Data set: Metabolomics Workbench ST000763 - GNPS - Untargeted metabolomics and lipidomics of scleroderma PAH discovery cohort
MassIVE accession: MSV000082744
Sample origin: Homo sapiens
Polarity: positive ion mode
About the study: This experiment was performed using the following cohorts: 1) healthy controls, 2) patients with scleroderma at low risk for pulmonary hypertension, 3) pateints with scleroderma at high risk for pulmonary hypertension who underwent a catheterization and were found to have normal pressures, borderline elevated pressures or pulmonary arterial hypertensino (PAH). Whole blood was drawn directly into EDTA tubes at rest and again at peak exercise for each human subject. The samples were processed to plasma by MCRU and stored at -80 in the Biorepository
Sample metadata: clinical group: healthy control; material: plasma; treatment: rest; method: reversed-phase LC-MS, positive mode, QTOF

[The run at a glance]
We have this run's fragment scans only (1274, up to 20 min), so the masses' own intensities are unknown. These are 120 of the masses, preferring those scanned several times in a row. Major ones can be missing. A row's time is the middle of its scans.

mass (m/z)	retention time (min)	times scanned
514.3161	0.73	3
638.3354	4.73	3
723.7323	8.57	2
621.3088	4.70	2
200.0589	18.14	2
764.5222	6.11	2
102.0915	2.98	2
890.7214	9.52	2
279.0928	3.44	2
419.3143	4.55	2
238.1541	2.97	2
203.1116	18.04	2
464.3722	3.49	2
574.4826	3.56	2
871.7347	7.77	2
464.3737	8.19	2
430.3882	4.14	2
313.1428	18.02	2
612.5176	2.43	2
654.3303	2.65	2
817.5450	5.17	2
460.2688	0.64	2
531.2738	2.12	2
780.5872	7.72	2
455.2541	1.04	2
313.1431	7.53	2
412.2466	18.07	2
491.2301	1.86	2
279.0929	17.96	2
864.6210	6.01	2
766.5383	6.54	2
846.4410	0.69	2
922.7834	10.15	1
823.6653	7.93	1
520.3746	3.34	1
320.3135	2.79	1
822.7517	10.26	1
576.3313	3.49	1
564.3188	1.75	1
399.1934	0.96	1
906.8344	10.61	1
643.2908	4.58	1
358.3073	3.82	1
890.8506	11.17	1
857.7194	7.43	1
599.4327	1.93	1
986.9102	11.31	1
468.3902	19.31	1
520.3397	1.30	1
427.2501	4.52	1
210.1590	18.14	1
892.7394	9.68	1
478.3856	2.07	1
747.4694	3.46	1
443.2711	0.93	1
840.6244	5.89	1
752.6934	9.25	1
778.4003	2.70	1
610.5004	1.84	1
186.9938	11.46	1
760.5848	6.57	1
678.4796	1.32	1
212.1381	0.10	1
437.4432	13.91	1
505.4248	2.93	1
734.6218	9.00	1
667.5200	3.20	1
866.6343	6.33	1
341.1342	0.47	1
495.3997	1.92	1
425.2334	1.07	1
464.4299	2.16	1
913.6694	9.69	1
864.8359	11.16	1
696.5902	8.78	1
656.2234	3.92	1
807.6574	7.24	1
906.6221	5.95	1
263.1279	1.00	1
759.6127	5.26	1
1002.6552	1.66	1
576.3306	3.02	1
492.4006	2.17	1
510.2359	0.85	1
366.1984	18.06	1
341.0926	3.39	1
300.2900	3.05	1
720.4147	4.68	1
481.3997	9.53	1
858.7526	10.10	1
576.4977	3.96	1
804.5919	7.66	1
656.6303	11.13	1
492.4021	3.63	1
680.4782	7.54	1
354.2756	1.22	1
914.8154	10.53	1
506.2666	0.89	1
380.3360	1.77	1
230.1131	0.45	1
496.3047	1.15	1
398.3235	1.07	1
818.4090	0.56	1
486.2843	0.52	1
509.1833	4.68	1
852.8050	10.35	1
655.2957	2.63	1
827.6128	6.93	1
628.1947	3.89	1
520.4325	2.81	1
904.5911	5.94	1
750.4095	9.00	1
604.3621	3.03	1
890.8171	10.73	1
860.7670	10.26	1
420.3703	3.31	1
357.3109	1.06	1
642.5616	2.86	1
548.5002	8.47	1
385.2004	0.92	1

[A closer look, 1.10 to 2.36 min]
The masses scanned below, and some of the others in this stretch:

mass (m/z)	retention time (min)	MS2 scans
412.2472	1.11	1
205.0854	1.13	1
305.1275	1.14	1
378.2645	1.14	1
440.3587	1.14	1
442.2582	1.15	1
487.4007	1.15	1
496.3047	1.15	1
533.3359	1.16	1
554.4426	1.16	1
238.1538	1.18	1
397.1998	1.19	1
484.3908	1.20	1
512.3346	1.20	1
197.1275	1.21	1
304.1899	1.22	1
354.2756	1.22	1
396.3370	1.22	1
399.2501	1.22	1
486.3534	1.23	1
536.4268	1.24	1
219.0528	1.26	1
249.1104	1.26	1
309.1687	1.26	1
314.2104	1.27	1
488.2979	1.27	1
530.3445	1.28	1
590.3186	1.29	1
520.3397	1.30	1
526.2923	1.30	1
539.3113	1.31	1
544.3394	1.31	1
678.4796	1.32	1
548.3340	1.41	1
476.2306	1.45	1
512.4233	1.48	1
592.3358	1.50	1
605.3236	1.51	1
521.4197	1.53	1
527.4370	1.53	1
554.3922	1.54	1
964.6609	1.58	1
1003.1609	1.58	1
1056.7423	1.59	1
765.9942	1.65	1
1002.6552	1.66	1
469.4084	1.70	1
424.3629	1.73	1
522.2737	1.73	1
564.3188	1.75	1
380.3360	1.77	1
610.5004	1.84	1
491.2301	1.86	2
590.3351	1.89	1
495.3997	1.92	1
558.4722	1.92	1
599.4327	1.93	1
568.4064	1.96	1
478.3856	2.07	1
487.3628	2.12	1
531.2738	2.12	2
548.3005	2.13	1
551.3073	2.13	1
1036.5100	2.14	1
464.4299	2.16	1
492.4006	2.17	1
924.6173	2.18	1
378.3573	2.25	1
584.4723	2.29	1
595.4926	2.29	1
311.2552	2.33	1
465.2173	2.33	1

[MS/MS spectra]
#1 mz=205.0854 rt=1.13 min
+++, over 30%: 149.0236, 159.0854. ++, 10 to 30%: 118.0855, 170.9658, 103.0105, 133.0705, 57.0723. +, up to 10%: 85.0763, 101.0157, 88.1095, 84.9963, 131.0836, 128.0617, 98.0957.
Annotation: The ion is C12H13O3+.

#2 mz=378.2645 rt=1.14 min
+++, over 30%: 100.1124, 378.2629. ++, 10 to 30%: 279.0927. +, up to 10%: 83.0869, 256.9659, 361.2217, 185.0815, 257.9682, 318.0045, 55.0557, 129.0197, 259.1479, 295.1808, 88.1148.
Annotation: Likely formula C22H35NO4 ([M+H]+, ion C22H36NO4+). A better scan would help confirm this. Confidence 0.79.
Possible structures for C22H35NO4 [M+H]+ (probability):
CCCCCCCCOC(=O)c1ccccc1C(=O)OCCN(CC)CC, p=0.14
something else, p=0.86
Assigned peaks:
100.1124 = C6H14N+
185.0815 = C9H13O4+
378.2629 = precursor

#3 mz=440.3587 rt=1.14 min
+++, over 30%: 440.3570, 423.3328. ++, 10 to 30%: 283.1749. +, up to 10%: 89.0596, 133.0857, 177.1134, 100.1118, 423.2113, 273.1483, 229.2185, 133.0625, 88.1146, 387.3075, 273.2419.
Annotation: Tentatively CCCCCCCCCCOCCOCCOCCOCCOCCOCCO or a related isomer (C22H46O7, [M+NH4]+). Confidence 0.57. Class: Organooxygen compounds.
Assigned peaks:
89.0596 = C4H9O2+
133.0857 = C6H13O3+
177.1134 = C8H17O4+
283.1749 = C12H27O7+
423.3328 = C22H47O7+ loss of NH3
440.3570 = precursor

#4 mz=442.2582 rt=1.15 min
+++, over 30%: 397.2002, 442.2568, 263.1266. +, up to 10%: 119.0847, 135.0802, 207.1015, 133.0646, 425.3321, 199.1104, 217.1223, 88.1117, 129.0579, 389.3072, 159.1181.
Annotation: Best ion formula, uncertain: C26H36NO5+. This ion alone may not settle the call. Confidence 0.75.
Assigned peaks:
119.0847 = C9H11+
133.0646 = C9H9O+
135.0802 = C9H11O+
207.1015 = C12H15O3+
263.1266 = C15H19O4+
397.2002 = C24H29O5+ loss of C2H7N
442.2568 = precursor

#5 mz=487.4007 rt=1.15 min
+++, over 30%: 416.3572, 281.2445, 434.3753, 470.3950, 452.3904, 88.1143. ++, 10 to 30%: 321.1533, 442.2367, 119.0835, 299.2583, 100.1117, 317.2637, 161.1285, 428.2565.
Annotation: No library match. No confident formula. Low-mass fragments fit 100.1117 C6H14N+.

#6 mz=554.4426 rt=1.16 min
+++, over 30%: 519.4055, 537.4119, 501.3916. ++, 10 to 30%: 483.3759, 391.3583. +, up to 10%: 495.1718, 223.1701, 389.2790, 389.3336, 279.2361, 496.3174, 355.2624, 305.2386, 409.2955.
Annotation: Best ion formula, uncertain: C32H60NO6+. Confidence 0.59.
Possible structures for C32H56O6 [M+NH4]+ (probability):
2,3-bis(2-oxotetradecyl)but-2-enedioic acid, CCCCCCCCCCCCC(=O)CC(C(=O)O)=C(CC(=O)CCCCCCCCCCCC)C(=O)O, p=0.06
CCCCCCC1CC(C2CCC(C(=O)O)C(O)C2)C(CCCCCC)CC1C1CCC(C(=O)O)C(O)C1, p=0.04
something else, p=0.90
Assigned peaks:
223.1701 = C14H23O2+
391.3583 = C26H47O2+
409.2955 = C24H41O5+
501.3916 = C32H53O4+ loss of 2 H2O + NH3
519.4055 = C32H55O5+ loss of H2O + NH3
537.4119 = C32H57O6+ loss of NH3

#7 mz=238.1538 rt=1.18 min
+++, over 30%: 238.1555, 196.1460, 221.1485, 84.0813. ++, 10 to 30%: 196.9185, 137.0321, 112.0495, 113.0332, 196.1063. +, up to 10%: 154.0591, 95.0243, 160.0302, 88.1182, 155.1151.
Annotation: Best ion formula, uncertain: C12H20N3O2+. A better scan would help confirm this.

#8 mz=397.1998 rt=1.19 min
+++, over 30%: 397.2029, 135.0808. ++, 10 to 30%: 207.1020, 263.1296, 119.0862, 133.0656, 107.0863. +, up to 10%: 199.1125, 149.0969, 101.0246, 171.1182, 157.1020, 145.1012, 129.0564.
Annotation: Best ion formula, uncertain: C24H29O5+. Confidence 0.58.
Possible structures for C24H30O6 [M+H-H2O]+ (probability):
Dimethyldibenzylidene sorbitol, Cc1ccc(C2OC3COC(c4ccc(C)c(C)c4)OC3C(C(O)CO)O2)cc1C, p=0.10
Cc1cc(C)cc(C2OC3COC(c4cc(C)cc(C)c4)OC3C(C(O)CO)O2)c1, p=0.03
something else, p=0.87
Assigned peaks:
101.0246 = C4H5O3+
107.0863 = C8H11+
119.0862 = C9H11+
133.0656 = C9H9O+
135.0808 = C9H11O+
145.1012 = C11H13+
149.0969 = C10H13O+
157.1020 = C12H13+
171.1182 = C13H15+
199.1125 = C14H15O+
207.1020 = C12H15O3+
263.1296 = C15H19O4+
397.2029 = precursor

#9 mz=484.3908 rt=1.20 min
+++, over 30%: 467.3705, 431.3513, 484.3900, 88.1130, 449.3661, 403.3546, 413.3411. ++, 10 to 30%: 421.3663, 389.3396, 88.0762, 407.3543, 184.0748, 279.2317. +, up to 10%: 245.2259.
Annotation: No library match. No confident formula. Low-mass fragments fit 88.1130 C5H14N+, 88.0762 C4H10NO+.

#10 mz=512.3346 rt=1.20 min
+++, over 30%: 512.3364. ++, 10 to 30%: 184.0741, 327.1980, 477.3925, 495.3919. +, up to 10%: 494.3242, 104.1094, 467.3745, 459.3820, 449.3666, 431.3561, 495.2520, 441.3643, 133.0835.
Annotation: Best ion formula, uncertain: C24H51NO8P+.

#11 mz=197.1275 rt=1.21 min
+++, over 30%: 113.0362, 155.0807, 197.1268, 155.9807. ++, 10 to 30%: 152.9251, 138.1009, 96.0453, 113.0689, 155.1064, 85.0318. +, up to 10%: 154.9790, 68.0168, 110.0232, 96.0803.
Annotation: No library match. No confident formula. Losses from the precursor: C3H6 to 155.0807. Low-mass fragments fit 96.0453 C5H6NO+.

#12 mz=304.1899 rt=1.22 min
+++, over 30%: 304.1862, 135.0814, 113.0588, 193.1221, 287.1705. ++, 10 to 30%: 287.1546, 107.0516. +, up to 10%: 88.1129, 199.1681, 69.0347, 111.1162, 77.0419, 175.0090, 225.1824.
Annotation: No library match. Candidate ion formulas, none certain: C18H26NO3+, score 0.75. Top candidate: [M+H]+ of C18H25NO3. Under C18H26NO3+: fragment formulas: 199.1681 C12H23O2+, 193.1221 C12H17O2+, 135.0814 C9H11O+, 113.0588 C6H9O2+, 111.1162 C8H15+, 88.1129 C5H14N+, 69.0347 C4H5O+.

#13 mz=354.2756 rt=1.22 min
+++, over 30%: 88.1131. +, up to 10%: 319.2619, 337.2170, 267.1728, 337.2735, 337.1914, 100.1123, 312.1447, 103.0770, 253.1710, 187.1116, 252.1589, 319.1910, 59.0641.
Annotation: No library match. Candidate ion formulas, none certain: C19H36N3O3+, score 0.19. Low-mass fragments fit 100.1123 C6H14N+, 88.1131 C5H14N+.

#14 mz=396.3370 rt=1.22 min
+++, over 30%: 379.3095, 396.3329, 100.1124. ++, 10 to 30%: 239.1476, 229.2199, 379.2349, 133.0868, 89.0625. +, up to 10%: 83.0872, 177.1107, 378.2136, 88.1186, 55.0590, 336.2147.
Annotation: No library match. No confident formula. Low-mass fragments fit 133.0868 C6H13O3+, 100.1124 C6H14N+.

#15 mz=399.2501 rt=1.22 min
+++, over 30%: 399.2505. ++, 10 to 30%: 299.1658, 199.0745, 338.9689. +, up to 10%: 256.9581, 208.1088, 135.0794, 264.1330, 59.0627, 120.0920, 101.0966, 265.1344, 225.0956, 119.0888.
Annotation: Best ion formula, uncertain: C18H40O7P+.

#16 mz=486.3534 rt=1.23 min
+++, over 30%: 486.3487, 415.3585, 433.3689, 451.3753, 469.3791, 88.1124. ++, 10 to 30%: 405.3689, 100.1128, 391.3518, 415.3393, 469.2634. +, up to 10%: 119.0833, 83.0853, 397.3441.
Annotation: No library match. No confident formula. Low-mass fragments fit 100.1128 C6H14N+, 88.1124 C5H14N+, 83.0853 C6H11+.

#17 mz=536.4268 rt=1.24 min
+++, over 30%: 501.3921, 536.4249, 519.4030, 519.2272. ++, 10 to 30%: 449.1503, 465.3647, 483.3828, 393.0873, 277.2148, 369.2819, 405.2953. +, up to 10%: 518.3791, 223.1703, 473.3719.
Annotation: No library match. No confident formula. Losses from the precursor: NH3 to 519.4030, H2O + NH3 to 501.3921.

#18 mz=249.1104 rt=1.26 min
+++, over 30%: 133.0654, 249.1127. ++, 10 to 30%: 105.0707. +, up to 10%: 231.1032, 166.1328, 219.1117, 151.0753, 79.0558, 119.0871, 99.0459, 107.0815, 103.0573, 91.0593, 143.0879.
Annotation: Best ion formula, uncertain: C14H17O4+. A better scan would help confirm this. Confidence 0.60.
Assigned peaks:
105.0707 = C8H9+
133.0654 = C9H9O+
151.0753 = C9H11O2+ loss of C5H6O2
231.1032 = C14H15O3+ loss of H2O
249.1127 = precursor

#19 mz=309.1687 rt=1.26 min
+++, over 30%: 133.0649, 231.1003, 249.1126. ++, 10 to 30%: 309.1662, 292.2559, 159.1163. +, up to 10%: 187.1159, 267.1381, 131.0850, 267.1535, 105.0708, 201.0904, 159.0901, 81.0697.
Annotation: Likely formula C17H24O5 ([M+H]+, ion C17H25O5+). Confidence 0.83.
Assigned peaks:
81.0697 = C6H9+
105.0708 = C8H9+
131.0850 = C10H11+
133.0649 = C9H9O+
159.1163 = C12H15+
231.1003 = C14H15O3+
249.1126 = C14H17O4+ loss of C3H8O

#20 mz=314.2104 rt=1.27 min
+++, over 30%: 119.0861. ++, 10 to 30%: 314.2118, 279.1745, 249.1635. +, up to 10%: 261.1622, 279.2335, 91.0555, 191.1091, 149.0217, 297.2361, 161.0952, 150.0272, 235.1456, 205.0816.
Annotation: Likely formula C20H24O2 ([M+NH4]+, ion C20H28NO2+). Confidence 0.79.
Assigned peaks:
91.0555 = C7H7+
119.0861 = C9H11+
249.1635 = C19H21+
261.1622 = C20H21+ loss of 2 H2O + NH3
279.1745 = C20H23O+ loss of H2O + NH3
314.2118 = precursor

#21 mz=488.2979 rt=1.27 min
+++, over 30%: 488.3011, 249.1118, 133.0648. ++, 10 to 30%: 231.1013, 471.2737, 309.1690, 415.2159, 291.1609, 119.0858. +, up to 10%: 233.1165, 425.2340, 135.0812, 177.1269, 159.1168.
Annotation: Best ion formula, uncertain: C28H42NO6+. Confidence 0.89.
Assigned peaks:
119.0858 = C9H11+
133.0648 = C9H9O+
135.0812 = C9H11O+
159.1168 = C12H15+
177.1269 = C12H17O+
231.1013 = C14H15O3+
233.1165 = C14H17O3+
249.1118 = C14H17O4+
291.1609 = C17H23O4+
309.1690 = C17H25O5+
425.2340 = C26H33O5+
471.2737 = C28H39O6+ loss of NH3
488.3011 = precursor

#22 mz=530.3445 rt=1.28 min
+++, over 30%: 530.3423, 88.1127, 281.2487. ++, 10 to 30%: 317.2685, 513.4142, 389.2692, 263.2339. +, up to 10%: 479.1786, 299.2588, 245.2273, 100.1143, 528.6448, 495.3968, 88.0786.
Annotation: Best ion formula, uncertain: C24H53NO9P+. This ion alone may not settle the call. Confidence 0.69.
Assigned peaks:
88.1127 = C5H14N+
245.2273 = C18H29+
281.2487 = C18H33O2+
299.2588 = C18H35O3+
317.2685 = C18H37O4+
530.3423 = precursor

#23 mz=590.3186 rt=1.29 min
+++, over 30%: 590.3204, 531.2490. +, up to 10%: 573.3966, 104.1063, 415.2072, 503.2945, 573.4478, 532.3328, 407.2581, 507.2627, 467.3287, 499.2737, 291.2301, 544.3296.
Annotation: Likely the lipid LPC 22:6 (C30H50NO7P, [M+Na]+). Confidence 0.72.
Assigned peaks:
104.1063 = C5H14NO+
503.2945 = C29H44O5P+
531.2490 = C27H41NaO7P+ loss of C3H9N
590.3204 = precursor

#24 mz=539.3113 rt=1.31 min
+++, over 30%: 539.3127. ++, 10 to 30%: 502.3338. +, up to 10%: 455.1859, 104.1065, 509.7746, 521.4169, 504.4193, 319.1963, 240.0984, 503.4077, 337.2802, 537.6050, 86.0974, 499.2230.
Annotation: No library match. No confident formula. Low-mass fragments fit 104.1065 C5H14NO+, 86.0974 C5H12N+. Often a marker: 104.1065 (choline); isomers are possible.

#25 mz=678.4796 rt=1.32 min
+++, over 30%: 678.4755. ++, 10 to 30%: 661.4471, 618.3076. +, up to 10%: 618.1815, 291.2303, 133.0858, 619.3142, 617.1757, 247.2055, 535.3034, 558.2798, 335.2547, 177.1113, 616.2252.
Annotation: Best ion formula, uncertain: C35H68NO11+. A better scan would help confirm this.

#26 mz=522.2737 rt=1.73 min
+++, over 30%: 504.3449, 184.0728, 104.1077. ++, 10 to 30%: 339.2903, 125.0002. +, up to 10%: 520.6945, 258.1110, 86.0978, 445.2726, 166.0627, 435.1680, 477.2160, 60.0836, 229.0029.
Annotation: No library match. No confident formula. Low-mass fragments fit 104.1077 C5H14NO+, 86.0978 C5H12N+. Often a marker: 104.1077 (choline); isomers are possible.

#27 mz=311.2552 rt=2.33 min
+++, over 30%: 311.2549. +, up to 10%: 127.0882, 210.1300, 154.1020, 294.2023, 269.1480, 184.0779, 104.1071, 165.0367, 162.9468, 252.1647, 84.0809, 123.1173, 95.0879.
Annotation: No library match. No confident formula. Low-mass fragments fit 104.1071 C5H14NO+, 84.0809 C5H10N+. Often a marker: 104.1071 (choline), 84.0809 (lysine or pipecolate immonium); isomers are possible.

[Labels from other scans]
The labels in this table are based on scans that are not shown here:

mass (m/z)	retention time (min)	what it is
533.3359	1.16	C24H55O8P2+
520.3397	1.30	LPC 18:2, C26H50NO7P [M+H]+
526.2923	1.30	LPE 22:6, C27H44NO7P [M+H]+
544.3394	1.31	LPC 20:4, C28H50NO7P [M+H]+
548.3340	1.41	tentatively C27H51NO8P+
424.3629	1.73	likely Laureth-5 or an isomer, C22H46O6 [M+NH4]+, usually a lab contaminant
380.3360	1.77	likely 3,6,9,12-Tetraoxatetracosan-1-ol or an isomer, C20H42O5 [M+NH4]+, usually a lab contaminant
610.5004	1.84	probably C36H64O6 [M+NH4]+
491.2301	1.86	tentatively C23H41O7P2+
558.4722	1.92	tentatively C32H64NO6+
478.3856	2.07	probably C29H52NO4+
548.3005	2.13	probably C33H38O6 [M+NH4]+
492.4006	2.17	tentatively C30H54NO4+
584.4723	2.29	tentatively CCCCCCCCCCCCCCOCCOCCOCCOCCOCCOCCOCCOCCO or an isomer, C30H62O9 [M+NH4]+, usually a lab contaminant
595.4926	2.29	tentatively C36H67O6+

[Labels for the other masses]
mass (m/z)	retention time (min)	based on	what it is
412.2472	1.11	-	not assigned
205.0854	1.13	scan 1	probably C12H13O3+
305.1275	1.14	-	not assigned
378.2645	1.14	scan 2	probably C22H35NO4 [M+H]+
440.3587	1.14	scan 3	tentatively CCCCCCCCCCOCCOCCOCCOCCOCCOCCO or an isomer, C22H46O7 [M+NH4]+, usually a lab contaminant
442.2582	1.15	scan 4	tentatively C26H36NO5+
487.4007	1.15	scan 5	not assigned
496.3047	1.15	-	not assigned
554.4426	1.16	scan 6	tentatively C32H60NO6+
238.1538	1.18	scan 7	tentatively C12H20N3O2+
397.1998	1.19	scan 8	tentatively C24H29O5+
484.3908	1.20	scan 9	not assigned
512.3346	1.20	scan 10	tentatively C24H51NO8P+
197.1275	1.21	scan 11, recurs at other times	not assigned (perhaps background, or a peak's tail)
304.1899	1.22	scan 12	not assigned
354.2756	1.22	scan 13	not assigned
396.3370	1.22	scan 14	not assigned
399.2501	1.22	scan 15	tentatively C18H40O7P+
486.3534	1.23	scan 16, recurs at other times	not assigned (perhaps background, or a peak's tail)
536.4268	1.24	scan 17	not assigned
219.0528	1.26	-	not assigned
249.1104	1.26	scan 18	tentatively C14H17O4+
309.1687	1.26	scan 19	probably C17H24O5 [M+H]+
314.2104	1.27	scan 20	probably C20H24O2 [M+NH4]+
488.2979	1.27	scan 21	tentatively C28H42NO6+
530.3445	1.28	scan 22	tentatively C24H53NO9P+
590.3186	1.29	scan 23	likely LPC 22:6, C30H50NO7P [M+Na]+
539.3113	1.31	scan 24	not assigned
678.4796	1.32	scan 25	tentatively C35H68NO11+
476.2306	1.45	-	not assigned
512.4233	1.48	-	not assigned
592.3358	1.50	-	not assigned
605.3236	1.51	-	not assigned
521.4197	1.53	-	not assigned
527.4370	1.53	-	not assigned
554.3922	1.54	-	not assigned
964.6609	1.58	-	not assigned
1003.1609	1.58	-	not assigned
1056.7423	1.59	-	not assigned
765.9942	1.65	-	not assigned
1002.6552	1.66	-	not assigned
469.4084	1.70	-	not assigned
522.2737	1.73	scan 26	not assigned
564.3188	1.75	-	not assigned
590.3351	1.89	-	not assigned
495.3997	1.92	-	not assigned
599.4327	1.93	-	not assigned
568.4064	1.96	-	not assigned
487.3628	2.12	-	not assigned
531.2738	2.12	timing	probably [M+H]+ of the molecule that gives 548.3005 (C33H38O6)
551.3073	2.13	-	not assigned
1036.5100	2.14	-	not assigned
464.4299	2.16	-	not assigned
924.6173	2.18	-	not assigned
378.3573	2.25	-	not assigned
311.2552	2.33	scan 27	not assigned
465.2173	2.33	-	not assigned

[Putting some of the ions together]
- At 2.13 min, 2 masses probably come from one molecule, C33H38O6: 548.3005 [M+NH4]+ and 531.2738 [M+H]+.